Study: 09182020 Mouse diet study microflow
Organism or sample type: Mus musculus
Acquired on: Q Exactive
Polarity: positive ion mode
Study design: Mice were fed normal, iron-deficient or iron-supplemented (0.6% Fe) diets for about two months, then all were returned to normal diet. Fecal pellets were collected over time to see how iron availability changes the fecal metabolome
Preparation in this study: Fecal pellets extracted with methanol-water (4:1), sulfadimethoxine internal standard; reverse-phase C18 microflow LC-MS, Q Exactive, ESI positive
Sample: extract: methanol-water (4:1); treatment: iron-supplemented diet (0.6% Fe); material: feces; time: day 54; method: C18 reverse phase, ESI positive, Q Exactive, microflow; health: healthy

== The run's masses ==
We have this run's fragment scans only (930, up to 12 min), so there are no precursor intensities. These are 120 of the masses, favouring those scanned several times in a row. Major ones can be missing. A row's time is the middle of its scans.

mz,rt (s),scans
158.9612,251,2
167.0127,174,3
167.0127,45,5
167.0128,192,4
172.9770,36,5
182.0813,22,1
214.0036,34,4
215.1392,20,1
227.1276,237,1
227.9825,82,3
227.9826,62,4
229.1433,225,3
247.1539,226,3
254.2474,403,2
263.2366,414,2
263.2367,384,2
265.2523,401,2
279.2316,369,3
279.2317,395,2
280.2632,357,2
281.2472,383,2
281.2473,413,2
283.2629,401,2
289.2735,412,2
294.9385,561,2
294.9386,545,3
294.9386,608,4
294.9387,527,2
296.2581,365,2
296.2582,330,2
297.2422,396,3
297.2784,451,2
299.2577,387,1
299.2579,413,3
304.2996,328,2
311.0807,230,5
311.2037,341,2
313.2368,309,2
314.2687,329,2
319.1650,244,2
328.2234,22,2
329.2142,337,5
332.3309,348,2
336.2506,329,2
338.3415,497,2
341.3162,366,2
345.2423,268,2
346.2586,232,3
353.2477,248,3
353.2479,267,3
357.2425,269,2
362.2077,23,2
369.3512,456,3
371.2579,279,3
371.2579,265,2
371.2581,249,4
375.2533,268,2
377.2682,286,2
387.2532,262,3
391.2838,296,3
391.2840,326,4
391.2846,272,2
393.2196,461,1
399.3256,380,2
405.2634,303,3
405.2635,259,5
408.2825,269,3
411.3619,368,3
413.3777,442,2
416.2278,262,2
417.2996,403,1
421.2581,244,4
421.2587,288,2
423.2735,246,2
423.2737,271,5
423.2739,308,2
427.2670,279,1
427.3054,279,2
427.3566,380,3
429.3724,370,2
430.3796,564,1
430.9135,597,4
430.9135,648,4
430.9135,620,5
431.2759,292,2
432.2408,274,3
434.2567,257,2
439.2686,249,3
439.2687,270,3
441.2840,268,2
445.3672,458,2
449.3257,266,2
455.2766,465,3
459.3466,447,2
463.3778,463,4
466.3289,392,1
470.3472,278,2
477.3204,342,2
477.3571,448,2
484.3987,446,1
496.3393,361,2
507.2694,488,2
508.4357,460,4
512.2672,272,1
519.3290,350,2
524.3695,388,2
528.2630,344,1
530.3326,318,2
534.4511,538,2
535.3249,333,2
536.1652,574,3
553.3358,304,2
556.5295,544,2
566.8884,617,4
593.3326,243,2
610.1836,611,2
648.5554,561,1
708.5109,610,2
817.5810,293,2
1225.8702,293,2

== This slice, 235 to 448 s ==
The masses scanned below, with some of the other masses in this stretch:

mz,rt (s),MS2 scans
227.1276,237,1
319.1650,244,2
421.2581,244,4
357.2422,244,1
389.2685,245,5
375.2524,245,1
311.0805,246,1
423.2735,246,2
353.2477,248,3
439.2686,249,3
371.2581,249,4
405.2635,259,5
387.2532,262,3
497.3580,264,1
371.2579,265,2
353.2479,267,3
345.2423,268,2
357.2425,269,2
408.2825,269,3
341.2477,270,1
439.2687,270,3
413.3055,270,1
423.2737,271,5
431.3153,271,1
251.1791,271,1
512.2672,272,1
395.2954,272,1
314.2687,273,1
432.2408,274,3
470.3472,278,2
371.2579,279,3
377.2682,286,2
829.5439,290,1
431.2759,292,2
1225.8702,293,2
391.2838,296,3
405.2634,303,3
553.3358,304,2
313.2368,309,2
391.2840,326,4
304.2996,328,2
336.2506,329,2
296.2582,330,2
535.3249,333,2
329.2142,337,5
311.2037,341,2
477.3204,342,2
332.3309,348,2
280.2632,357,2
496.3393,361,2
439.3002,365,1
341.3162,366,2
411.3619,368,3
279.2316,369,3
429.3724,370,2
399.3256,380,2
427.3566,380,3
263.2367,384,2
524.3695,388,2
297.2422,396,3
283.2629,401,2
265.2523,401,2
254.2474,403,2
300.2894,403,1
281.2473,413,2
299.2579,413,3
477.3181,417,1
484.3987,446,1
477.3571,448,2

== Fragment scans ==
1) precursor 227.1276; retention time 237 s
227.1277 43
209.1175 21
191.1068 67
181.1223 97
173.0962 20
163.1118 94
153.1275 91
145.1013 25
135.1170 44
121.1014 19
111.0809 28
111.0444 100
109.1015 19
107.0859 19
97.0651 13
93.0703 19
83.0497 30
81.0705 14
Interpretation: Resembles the [M+H]+ spectrum of 4-Oxododecanedioic acid (O=C(O)CCCCCCCC(=O)CCC(=O)O, m/z 245.1384); the precursor differs by -H2O. Ion formula C12H19O4+. The formula is firmer than the structure.
Annotated peaks: 81.0705 C6H9+ | 83.0497 C5H7O+ | 93.0703 C7H9+ | 107.0859 C8H11+ | 111.0444 C6H7O2+ | 111.0809 C7H11O+ | 145.1013 C11H13+ | 153.1275 C10H17O+ (C2H2O3 lost) | 163.1118 C11H15O+ (CH2O2 + H2O lost) | 173.0962 C12H13O+ (3 H2O lost) | 181.1223 C11H17O2+ (CH2O2 lost) | 191.1068 C12H15O2+ (2 H2O lost) | 209.1175 C12H17O3+ (H2O lost) | 227.1277 precursor

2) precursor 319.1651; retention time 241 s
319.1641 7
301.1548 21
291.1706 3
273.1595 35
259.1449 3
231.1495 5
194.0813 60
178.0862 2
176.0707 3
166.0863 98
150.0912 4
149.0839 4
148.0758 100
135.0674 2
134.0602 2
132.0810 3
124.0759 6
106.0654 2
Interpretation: Ion C17H23N2O4+, likely [M+H]+ of C17H22N2O4; structure open. Confidence 0.94.
Annotated peaks: 124.0759 C7H10NO+ | 148.0758 C9H10NO+ | 166.0863 C9H12NO2+ | 194.0813 C10H12NO3+ | 231.1495 C14H19N2O+ (C3H4O3 lost) | 273.1595 C16H21N2O2+ (CH2O2 lost) | 301.1548 C17H21N2O3+ (H2O lost) | 319.1641 precursor

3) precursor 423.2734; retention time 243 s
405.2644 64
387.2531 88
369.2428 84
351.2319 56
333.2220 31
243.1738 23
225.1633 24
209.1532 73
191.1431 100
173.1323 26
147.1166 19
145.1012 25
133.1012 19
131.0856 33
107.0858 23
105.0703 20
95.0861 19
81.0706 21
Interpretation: Ion C24H39O6+, likely [M+H]+ of C24H38O6; structure open. Confidence 0.73.
Annotated peaks: 81.0706 C6H9+ | 95.0861 C7H11+ | 105.0703 C8H9+ | 107.0858 C8H11+ | 131.0856 C10H11+ | 145.1012 C11H13+ | 147.1166 C11H15+ | 173.1323 C13H17+ | 191.1431 C13H19O+ | 209.1532 C13H21O2+ | 225.1633 C17H21+ | 333.2220 C24H29O+ | 351.2319 C24H31O2+ | 369.2428 C24H33O3+ (3 H2O lost) | 387.2531 C24H35O4+ (2 H2O lost) | 405.2644 C24H37O5+ (H2O lost)
Ranked candidates for C24H38O6 [M+H]+: 0.15 CC(CCC(=O)O)C1CCC2C3C(O)CC4CC(O)CCC4(C)C3C(=O)C(O)C12C | 0.05 CC(CCC(=O)O)C1CCC2C3C(=O)C(O)C4CC(O)CCC4(C)C3CC(O)C12C | 0.80 something else

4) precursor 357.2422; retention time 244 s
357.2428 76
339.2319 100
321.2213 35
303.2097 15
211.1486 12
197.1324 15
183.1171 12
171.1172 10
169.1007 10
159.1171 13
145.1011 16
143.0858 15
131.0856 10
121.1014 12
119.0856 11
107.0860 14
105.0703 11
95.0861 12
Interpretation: The ion is C23H33O3+. Confidence 1.00. Likely class: Steroids and steroid derivatives.
Annotated peaks: 95.0861 C7H11+ | 105.0703 C8H9+ | 107.0860 C8H11+ | 119.0856 C9H11+ | 131.0856 C10H11+ | 143.0858 C11H11+ | 145.1011 C11H13+ | 159.1171 C12H15+ | 169.1007 C13H13+ | 171.1172 C13H15+ | 183.1171 C14H15+ | 197.1324 C15H17+ | 211.1486 C16H19+ | 321.2213 C23H29O+ (2 H2O lost) | 339.2319 C23H31O2+ (H2O lost) | 357.2428 precursor

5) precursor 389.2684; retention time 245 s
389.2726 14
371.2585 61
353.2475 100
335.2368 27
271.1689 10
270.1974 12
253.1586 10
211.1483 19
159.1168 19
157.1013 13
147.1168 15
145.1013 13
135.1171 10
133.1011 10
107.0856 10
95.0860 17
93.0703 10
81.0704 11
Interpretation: The ion is C24H37O4+. Confidence 1.00. Likely class: Steroids and steroid derivatives.
Annotated peaks: 81.0704 C6H9+ | 93.0703 C7H9+ | 95.0860 C7H11+ | 107.0856 C8H11+ | 145.1013 C11H13+ | 147.1168 C11H15+ | 157.1013 C12H13+ | 159.1168 C12H15+ | 211.1483 C16H19+ | 271.1689 C18H23O2+ | 335.2368 C24H31O+ (3 H2O lost) | 353.2475 C24H33O2+ (2 H2O lost) | 371.2585 C24H35O3+ (H2O lost) | 389.2726 precursor

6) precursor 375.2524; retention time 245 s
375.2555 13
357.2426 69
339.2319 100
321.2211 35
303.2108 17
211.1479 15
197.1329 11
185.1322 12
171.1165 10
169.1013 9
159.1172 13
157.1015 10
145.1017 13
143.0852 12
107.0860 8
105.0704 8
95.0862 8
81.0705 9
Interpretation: The ion is C23H35O4+. Confidence 0.99. Likely class: Steroids and steroid derivatives.
Annotated peaks: 81.0705 C6H9+ | 95.0862 C7H11+ | 105.0704 C8H9+ | 107.0860 C8H11+ | 143.0852 C11H11+ | 145.1017 C11H13+ | 157.1015 C12H13+ | 159.1172 C12H15+ | 169.1013 C13H13+ | 171.1165 C13H15+ | 185.1322 C14H17+ | 197.1329 C15H17+ | 211.1479 C16H19+ | 303.2108 C23H27+ | 321.2211 C23H29O+ (3 H2O lost) | 339.2319 C23H31O2+ (2 H2O lost) | 357.2426 C23H33O3+ (H2O lost) | 375.2555 precursor
Ranked candidates: 0.13 CC(CC(=O)O)C1CCC2C3C(=O)CC4CC(=O)CCC4(C)C3CCC12C as [M+H]+ | 0.04 Calcitroate, C=C1C(=CC=C2CCCC3(C)C2CCC3C(C)CC(=O)O)CC(O)CC1O as [M+H]+ | 0.04 CC(CC(=O)O)C1CCC2C3C(O)CC4CC(=O)CCC4(C)C3CC(O)C12C as [M+H-H2O]+ | 0.79 something else

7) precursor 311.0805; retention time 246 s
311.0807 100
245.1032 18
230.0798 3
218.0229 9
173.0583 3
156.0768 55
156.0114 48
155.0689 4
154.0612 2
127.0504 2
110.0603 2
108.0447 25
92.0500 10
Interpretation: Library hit: Sulfadimethoxine; C12H14N4O4S; [M+H]+; COc1cc(NS(=O)(=O)c2ccc(N)cc2)nc(OC)n1. (Benzenoids / Benzene and substituted derivatives).
Annotated peaks: 92.0500 C6H6N+ (piece *c1ccc(N)cc1) | 108.0447 C6H6NO+ | 110.0603 C6H8NO+ | 127.0504 C5H7N2O2+ | 154.0612 C6H8N3O2+ (piece *Nc1cc(OC)nc(OC)n1) | 156.0114 C6H6NO2S+ (piece *S(=O)(=O)c1ccc(N)cc1) | 156.0768 C6H10N3O2+ (piece *Nc1cc(OC)nc(OC)n1) | 218.0229 C6H8N3O4S+ (piece *S(=O)(=O)Nc1cc(OC)nc(OC)n1) | 245.1032 C12H13N4O2+ (H2O2S lost) | 311.0807 precursor

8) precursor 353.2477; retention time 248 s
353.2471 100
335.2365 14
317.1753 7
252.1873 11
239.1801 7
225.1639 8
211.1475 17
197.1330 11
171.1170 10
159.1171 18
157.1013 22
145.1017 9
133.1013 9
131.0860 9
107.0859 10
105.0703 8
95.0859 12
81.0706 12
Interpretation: The ion is C24H33O2+. Confidence 0.99. Likely class: Steroids and steroid derivatives. Possibly formed in the source.
Annotated peaks: 81.0706 C6H9+ | 95.0859 C7H11+ | 105.0703 C8H9+ | 107.0859 C8H11+ | 131.0860 C10H11+ | 145.1017 C11H13+ | 157.1013 C12H13+ | 159.1171 C12H15+ | 171.1170 C13H15+ | 197.1330 C15H17+ | 225.1639 C17H21+ | 239.1801 C18H23+ | 252.1873 C19H24+• | 353.2471 precursor

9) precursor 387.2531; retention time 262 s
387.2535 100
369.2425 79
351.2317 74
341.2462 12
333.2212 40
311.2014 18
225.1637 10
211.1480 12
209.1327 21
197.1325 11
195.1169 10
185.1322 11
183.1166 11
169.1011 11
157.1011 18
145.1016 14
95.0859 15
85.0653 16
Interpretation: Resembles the [M+H-2H2O]+ spectrum of 3alpha,6beta,7beta,12alpha-Tetrahydroxy-5beta-cholan-24-oic Acid (CC(CCC(=O)O)C1CCC2C3C(O)C(O)C4CC(O)CCC4(C)C3CC(O)C12C, m/z 389.2686); the precursor differs by -H2. Ion formula C24H35O4+. The link is tentative.
Annotated peaks: 95.0859 C7H11+ | 145.1016 C11H13+ | 157.1011 C12H13+ | 169.1011 C13H13+ | 183.1166 C14H15+ | 185.1322 C14H17+ | 195.1169 C15H15+ | 197.1325 C15H17+ | 209.1327 C16H17+ | 211.1480 C16H19+ | 225.1637 C17H21+ | 311.2014 C21H27O2+ (C3H8O2 lost) | 333.2212 C24H29O+ (3 H2O lost) | 351.2317 C24H31O2+ (2 H2O lost) | 369.2425 C24H33O3+ (H2O lost) | 387.2535 precursor

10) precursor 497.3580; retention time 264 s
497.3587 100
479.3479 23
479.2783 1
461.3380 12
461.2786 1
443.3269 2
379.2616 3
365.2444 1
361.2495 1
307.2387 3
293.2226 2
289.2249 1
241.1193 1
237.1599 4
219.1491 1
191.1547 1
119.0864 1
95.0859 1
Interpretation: Tentative composition C27H49N2O6+. Confidence 0.77.
Annotated peaks: 95.0859 C7H11+ | 237.1599 C13H21N2O2+ | 293.2226 C17H29N2O2+ | 307.2387 C18H31N2O2+ | 365.2444 C20H33N2O4+ | 443.3269 C27H43N2O3+ (3 H2O lost) | 461.3380 C27H45N2O4+ (2 H2O lost) | 479.3479 C27H47N2O5+ (H2O lost) | 497.3587 precursor

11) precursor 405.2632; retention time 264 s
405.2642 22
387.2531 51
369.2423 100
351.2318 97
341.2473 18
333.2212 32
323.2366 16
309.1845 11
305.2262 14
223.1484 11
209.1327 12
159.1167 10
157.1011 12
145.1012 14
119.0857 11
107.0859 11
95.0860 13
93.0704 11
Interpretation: The ion is C24H37O5+. Confidence 1.00. Likely class: Steroids and steroid derivatives.
Annotated peaks: 93.0704 C7H9+ | 95.0860 C7H11+ | 107.0859 C8H11+ | 119.0857 C9H11+ | 145.1012 C11H13+ | 157.1011 C12H13+ | 159.1167 C12H15+ | 209.1327 C16H17+ | 305.2262 C23H29+ | 333.2212 C24H29O+ | 341.2473 C23H33O2+ (CH2O2 + H2O lost) | 351.2318 C24H31O2+ (3 H2O lost) | 369.2423 C24H33O3+ (2 H2O lost) | 387.2531 C24H35O4+ (H2O lost) | 405.2642 precursor

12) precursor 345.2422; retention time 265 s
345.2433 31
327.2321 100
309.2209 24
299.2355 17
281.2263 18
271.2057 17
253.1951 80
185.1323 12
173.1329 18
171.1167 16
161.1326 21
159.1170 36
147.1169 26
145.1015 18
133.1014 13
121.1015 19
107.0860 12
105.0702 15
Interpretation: Level 3: related to the [M+H-H2O]+ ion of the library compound, CC1(C(=O)O)CCCC2(C)C1CCC13CC(CCC21)C1(CO)OC31, with +C2H4 (+28.0313 Da). That gives C22H33O3+. The formula is firmer than the structure.
Annotated peaks: 105.0702 C8H9+ | 107.0860 C8H11+ | 145.1015 C11H13+ | 147.1169 C11H15+ | 159.1170 C12H15+ | 161.1326 C12H17+ | 171.1167 C13H15+ | 173.1329 C13H17+ | 185.1323 C14H17+ | 253.1951 C19H25+ (C3H8O3 lost) | 271.2057 C19H27O+ (C3H6O2 lost) | 281.2263 C21H29+ (CH2O2 + H2O lost) | 327.2321 C22H31O2+ (H2O lost) | 345.2433 precursor

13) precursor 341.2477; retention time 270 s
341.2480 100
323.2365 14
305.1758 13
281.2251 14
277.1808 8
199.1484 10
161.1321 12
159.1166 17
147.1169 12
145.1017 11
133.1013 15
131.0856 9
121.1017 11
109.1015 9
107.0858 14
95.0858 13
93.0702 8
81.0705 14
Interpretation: The ion is C23H33O2+. Confidence 1.00. Likely class: Steroids and steroid derivatives.
Annotated peaks: 81.0705 C6H9+ | 93.0702 C7H9+ | 95.0858 C7H11+ | 107.0858 C8H11+ | 109.1015 C8H13+ | 131.0856 C10H11+ | 145.1017 C11H13+ | 147.1169 C11H15+ | 159.1166 C12H15+ | 161.1321 C12H17+ | 199.1484 C15H19+ | 341.2480 precursor

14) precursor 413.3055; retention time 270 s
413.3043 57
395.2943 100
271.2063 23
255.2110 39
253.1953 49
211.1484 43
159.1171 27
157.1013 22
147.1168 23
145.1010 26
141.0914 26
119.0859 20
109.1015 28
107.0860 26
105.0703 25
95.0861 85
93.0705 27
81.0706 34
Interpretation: The ion is C27H41O3+. Confidence 1.00. Likely class: Steroids and steroid derivatives.
Annotated peaks: 81.0706 C6H9+ | 93.0705 C7H9+ | 95.0861 C7H11+ | 105.0703 C8H9+ | 107.0860 C8H11+ | 109.1015 C8H13+ | 119.0859 C9H11+ | 141.0914 C8H13O2+ | 145.1010 C11H13+ | 147.1168 C11H15+ | 157.1013 C12H13+ | 159.1171 C12H15+ | 211.1484 C16H19+ | 253.1953 C19H25+ | 255.2110 C19H27+ | 271.2063 C19H27O+ | 395.2943 C27H39O2+ (H2O lost) | 413.3043 precursor

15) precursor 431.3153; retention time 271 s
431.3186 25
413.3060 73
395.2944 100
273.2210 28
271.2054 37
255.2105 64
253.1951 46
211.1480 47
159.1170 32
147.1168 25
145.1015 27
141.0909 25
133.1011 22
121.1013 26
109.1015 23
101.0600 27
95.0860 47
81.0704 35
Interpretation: The ion is C27H43O4+. Confidence 0.99. Likely class: Steroids and steroid derivatives.
Annotated peaks: 81.0704 C6H9+ | 95.0860 C7H11+ | 101.0600 C5H9O2+ | 109.1015 C8H13+ | 141.0909 C8H13O2+ | 145.1015 C11H13+ | 147.1168 C11H15+ | 159.1170 C12H15+ | 211.1480 C16H19+ | 253.1951 C19H25+ | 255.2105 C19H27+ | 271.2054 C19H27O+ | 273.2210 C19H29O+ | 395.2944 C27H39O2+ (2 H2O lost) | 413.3060 C27H41O3+ (H2O lost) | 431.3186 precursor

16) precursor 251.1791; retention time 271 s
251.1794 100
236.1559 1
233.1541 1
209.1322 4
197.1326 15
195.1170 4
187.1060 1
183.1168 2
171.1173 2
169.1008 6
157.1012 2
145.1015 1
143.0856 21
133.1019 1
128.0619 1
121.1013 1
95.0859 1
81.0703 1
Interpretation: The ion is C19H23+. Confidence 0.98.
Annotated peaks: 81.0703 C6H9+ | 95.0859 C7H11+ | 143.0856 C11H11+ | 145.1015 C11H13+ | 157.1012 C12H13+ (C7H10 lost) | 169.1008 C13H13+ (C6H10 lost) | 171.1173 C13H15+ (C6H8 lost) | 183.1168 C14H15+ (C5H8 lost) | 195.1170 C15H15+ (C4H8 lost) | 197.1326 C15H17+ (C4H6 lost) | 209.1322 C16H17+ (C3H6 lost) | 251.1794 precursor

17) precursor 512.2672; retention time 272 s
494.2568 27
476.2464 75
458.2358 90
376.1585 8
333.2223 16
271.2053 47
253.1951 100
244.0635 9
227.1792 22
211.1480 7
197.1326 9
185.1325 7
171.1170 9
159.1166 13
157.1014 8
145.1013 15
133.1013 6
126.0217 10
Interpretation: Tentative composition C26H42NO7S+. Confidence 0.88. Likely class: Steroids and steroid derivatives.
Annotated peaks: 126.0217 C2H8NO3S+ | 145.1013 C11H13+ | 157.1014 C12H13+ | 159.1166 C12H15+ | 171.1170 C13H15+ | 185.1325 C14H17+ | 197.1326 C15H17+ | 211.1480 C16H19+ | 227.1792 C17H23+ | 244.0635 C10H14NO4S+ | 253.1951 C19H25+ | 271.2053 C19H27O+ | 333.2223 C24H29O+ | 458.2358 C26H36NO4S+ (3 H2O lost) | 476.2464 C26H38NO5S+ (2 H2O lost) | 494.2568 C26H40NO6S+ (H2O lost)

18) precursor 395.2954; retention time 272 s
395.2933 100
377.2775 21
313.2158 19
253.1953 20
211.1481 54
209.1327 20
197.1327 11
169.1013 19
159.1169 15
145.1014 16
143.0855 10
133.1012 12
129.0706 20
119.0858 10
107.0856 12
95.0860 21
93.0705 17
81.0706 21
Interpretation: The ion is C27H39O2+. Confidence 0.99. Likely class: Steroids and steroid derivatives.
Annotated peaks: 81.0706 C6H9+ | 93.0705 C7H9+ | 95.0860 C7H11+ | 107.0856 C8H11+ | 119.0858 C9H11+ | 129.0706 C10H9+ | 143.0855 C11H11+ | 145.1014 C11H13+ | 159.1169 C12H15+ | 169.1013 C13H13+ | 197.1327 C15H17+ | 209.1327 C16H17+ | 211.1481 C16H19+ | 253.1953 C19H25+ | 395.2933 precursor

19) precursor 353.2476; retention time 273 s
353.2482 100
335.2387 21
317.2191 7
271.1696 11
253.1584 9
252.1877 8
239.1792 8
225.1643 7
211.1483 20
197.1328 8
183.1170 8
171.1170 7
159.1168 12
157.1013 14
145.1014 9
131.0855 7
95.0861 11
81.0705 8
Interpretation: The ion is C24H33O2+. Confidence 0.97.
Annotated peaks: 81.0705 C6H9+ | 95.0861 C7H11+ | 131.0855 C10H11+ | 145.1014 C11H13+ | 157.1013 C12H13+ | 159.1168 C12H15+ | 171.1170 C13H15+ | 183.1170 C14H15+ | 197.1328 C15H17+ | 211.1483 C16H19+ | 225.1643 C17H21+ | 239.1792 C18H23+ | 252.1877 C19H24+• | 253.1584 C18H21O+ | 271.1696 C18H23O2+ (C6H10 lost) | 335.2387 C24H31O+ (H2O lost) | 353.2482 precursor

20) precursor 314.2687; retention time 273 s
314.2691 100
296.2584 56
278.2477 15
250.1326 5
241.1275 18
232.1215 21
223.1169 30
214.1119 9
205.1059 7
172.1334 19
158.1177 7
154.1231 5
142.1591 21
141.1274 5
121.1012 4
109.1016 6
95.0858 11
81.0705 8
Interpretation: The ion is C18H36NO3+. Confidence 0.99.
Annotated peaks: 81.0705 C6H9+ | 95.0858 C7H11+ | 109.1016 C8H13+ | 141.1274 C9H17O+ | 142.1591 C9H20N+ | 154.1231 C9H16NO+ | 158.1177 C8H16NO2+ | 172.1334 C9H18NO2+ | 278.2477 C18H32NO+ (2 H2O lost) | 296.2584 C18H34NO2+ (H2O lost) | 314.2691 precursor

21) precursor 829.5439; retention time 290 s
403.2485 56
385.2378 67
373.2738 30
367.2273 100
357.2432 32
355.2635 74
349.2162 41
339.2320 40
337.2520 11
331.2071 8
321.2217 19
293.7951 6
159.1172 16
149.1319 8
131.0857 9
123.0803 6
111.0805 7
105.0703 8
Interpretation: By mass alone: 159.1172 C12H15+, 131.0857 C10H11+, 123.0803 C8H11O+, 111.0805 C7H11O+, 105.0703 C8H9+. No formula scored well. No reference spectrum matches.

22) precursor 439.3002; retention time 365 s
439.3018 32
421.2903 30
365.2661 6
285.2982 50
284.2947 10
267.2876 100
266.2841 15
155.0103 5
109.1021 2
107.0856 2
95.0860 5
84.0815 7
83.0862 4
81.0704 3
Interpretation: The ion is C21H45NO6P+. What was isolated is the M+1 isotope of that ion.

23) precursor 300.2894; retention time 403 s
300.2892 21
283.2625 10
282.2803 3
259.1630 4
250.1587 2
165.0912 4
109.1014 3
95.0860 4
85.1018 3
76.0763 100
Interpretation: Tentatively N-(2-hydroxypropyl)pentadecanamide, CCCCCCCCCCCCCCC(=O)NCC(C)O or a related isomer (C18H37NO2, [M+H]+). Confidence 0.65. Likely class: Fatty Acyls.
Annotated peaks: 76.0763 C3H10NO+ | 95.0860 C7H11+ | 300.2892 precursor

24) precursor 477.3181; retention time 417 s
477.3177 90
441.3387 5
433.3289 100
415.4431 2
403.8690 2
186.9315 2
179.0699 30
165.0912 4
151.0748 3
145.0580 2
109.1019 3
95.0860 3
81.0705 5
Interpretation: Tentative composition C26H46NaO6+. Confidence 0.76.
Annotated peaks: 81.0705 C6H9+ | 179.0699 C10H11O3+ | 433.3289 C25H46NaO4+ (CO2 lost) | 477.3177 precursor

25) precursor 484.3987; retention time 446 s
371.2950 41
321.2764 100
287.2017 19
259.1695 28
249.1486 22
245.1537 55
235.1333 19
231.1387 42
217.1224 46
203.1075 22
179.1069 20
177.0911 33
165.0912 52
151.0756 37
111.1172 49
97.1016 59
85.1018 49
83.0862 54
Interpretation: By mass alone: 111.1172 C8H15+, 97.1016 C7H13+, 85.1018 C6H13+, 83.0862 C6H11+. No formula scored well. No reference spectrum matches.

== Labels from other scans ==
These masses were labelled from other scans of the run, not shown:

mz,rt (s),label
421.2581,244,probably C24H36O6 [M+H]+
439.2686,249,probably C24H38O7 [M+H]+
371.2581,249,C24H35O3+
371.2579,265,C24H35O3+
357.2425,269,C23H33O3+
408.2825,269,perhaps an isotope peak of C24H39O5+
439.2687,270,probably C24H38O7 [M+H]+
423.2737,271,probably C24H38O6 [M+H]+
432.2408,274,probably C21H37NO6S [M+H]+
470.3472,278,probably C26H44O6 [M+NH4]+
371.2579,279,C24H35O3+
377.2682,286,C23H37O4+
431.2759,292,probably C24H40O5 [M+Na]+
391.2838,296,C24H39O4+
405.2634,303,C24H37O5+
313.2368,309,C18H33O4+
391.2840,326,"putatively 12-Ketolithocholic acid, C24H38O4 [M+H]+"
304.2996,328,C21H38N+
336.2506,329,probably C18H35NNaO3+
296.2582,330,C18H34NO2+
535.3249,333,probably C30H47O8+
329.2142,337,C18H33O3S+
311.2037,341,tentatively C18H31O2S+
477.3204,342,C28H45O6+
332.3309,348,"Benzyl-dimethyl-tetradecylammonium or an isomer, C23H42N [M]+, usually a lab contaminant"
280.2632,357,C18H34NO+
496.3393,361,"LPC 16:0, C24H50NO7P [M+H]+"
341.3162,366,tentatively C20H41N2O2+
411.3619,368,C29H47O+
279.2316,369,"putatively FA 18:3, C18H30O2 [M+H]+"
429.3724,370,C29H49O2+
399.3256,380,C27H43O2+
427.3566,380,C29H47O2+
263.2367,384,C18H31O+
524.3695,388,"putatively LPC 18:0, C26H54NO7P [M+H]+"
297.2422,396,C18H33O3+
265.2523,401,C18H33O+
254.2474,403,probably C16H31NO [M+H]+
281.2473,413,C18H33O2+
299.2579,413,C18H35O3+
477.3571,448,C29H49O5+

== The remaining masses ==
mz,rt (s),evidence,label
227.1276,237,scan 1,C12H19O4+
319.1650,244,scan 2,probably C17H22N2O4 [M+H]+
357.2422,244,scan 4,C23H33O3+
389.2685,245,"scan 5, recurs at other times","C24H37O4+ (perhaps background, or a peak's tail)"
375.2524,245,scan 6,C23H35O4+
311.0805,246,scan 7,"putatively Sulfadimethoxine, C12H14N4O4S [M+H]+, often an added standard"
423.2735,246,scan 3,probably C24H38O6 [M+H]+
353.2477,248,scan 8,C24H33O2+
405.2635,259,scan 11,C24H37O5+
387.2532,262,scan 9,C24H35O4+
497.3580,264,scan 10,tentatively C27H49N2O6+
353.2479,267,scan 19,C24H33O2+
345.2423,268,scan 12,C22H33O3+
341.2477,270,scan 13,C23H33O2+
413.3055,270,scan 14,C27H41O3+
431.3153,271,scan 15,C27H43O4+
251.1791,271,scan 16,C19H23+
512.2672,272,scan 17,tentatively C26H42NO7S+
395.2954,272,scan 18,C27H39O2+
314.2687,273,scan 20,C18H36NO3+
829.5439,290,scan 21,unlabelled
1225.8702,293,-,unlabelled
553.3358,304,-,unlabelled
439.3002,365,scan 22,perhaps an isotope peak of C21H45NO6P+
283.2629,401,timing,probably [M+H-NH3]+ of the molecule that gives 300.2894 (tentatively N-(2-hydroxypropyl)pentadecanamide or an isomer)
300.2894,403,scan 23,"tentatively N-(2-hydroxypropyl)pentadecanamide or an isomer, C18H37NO2 [M+H]+"
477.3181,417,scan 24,tentatively C26H46NaO6+
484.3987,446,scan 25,unlabelled

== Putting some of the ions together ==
- At 403 s, 2 masses probably come from one molecule, tentatively N-(2-hydroxypropyl)pentadecanamide or an isomer (C18H37NO2): 300.2894 [M+H]+ and 283.2629 [M+H-NH3]+.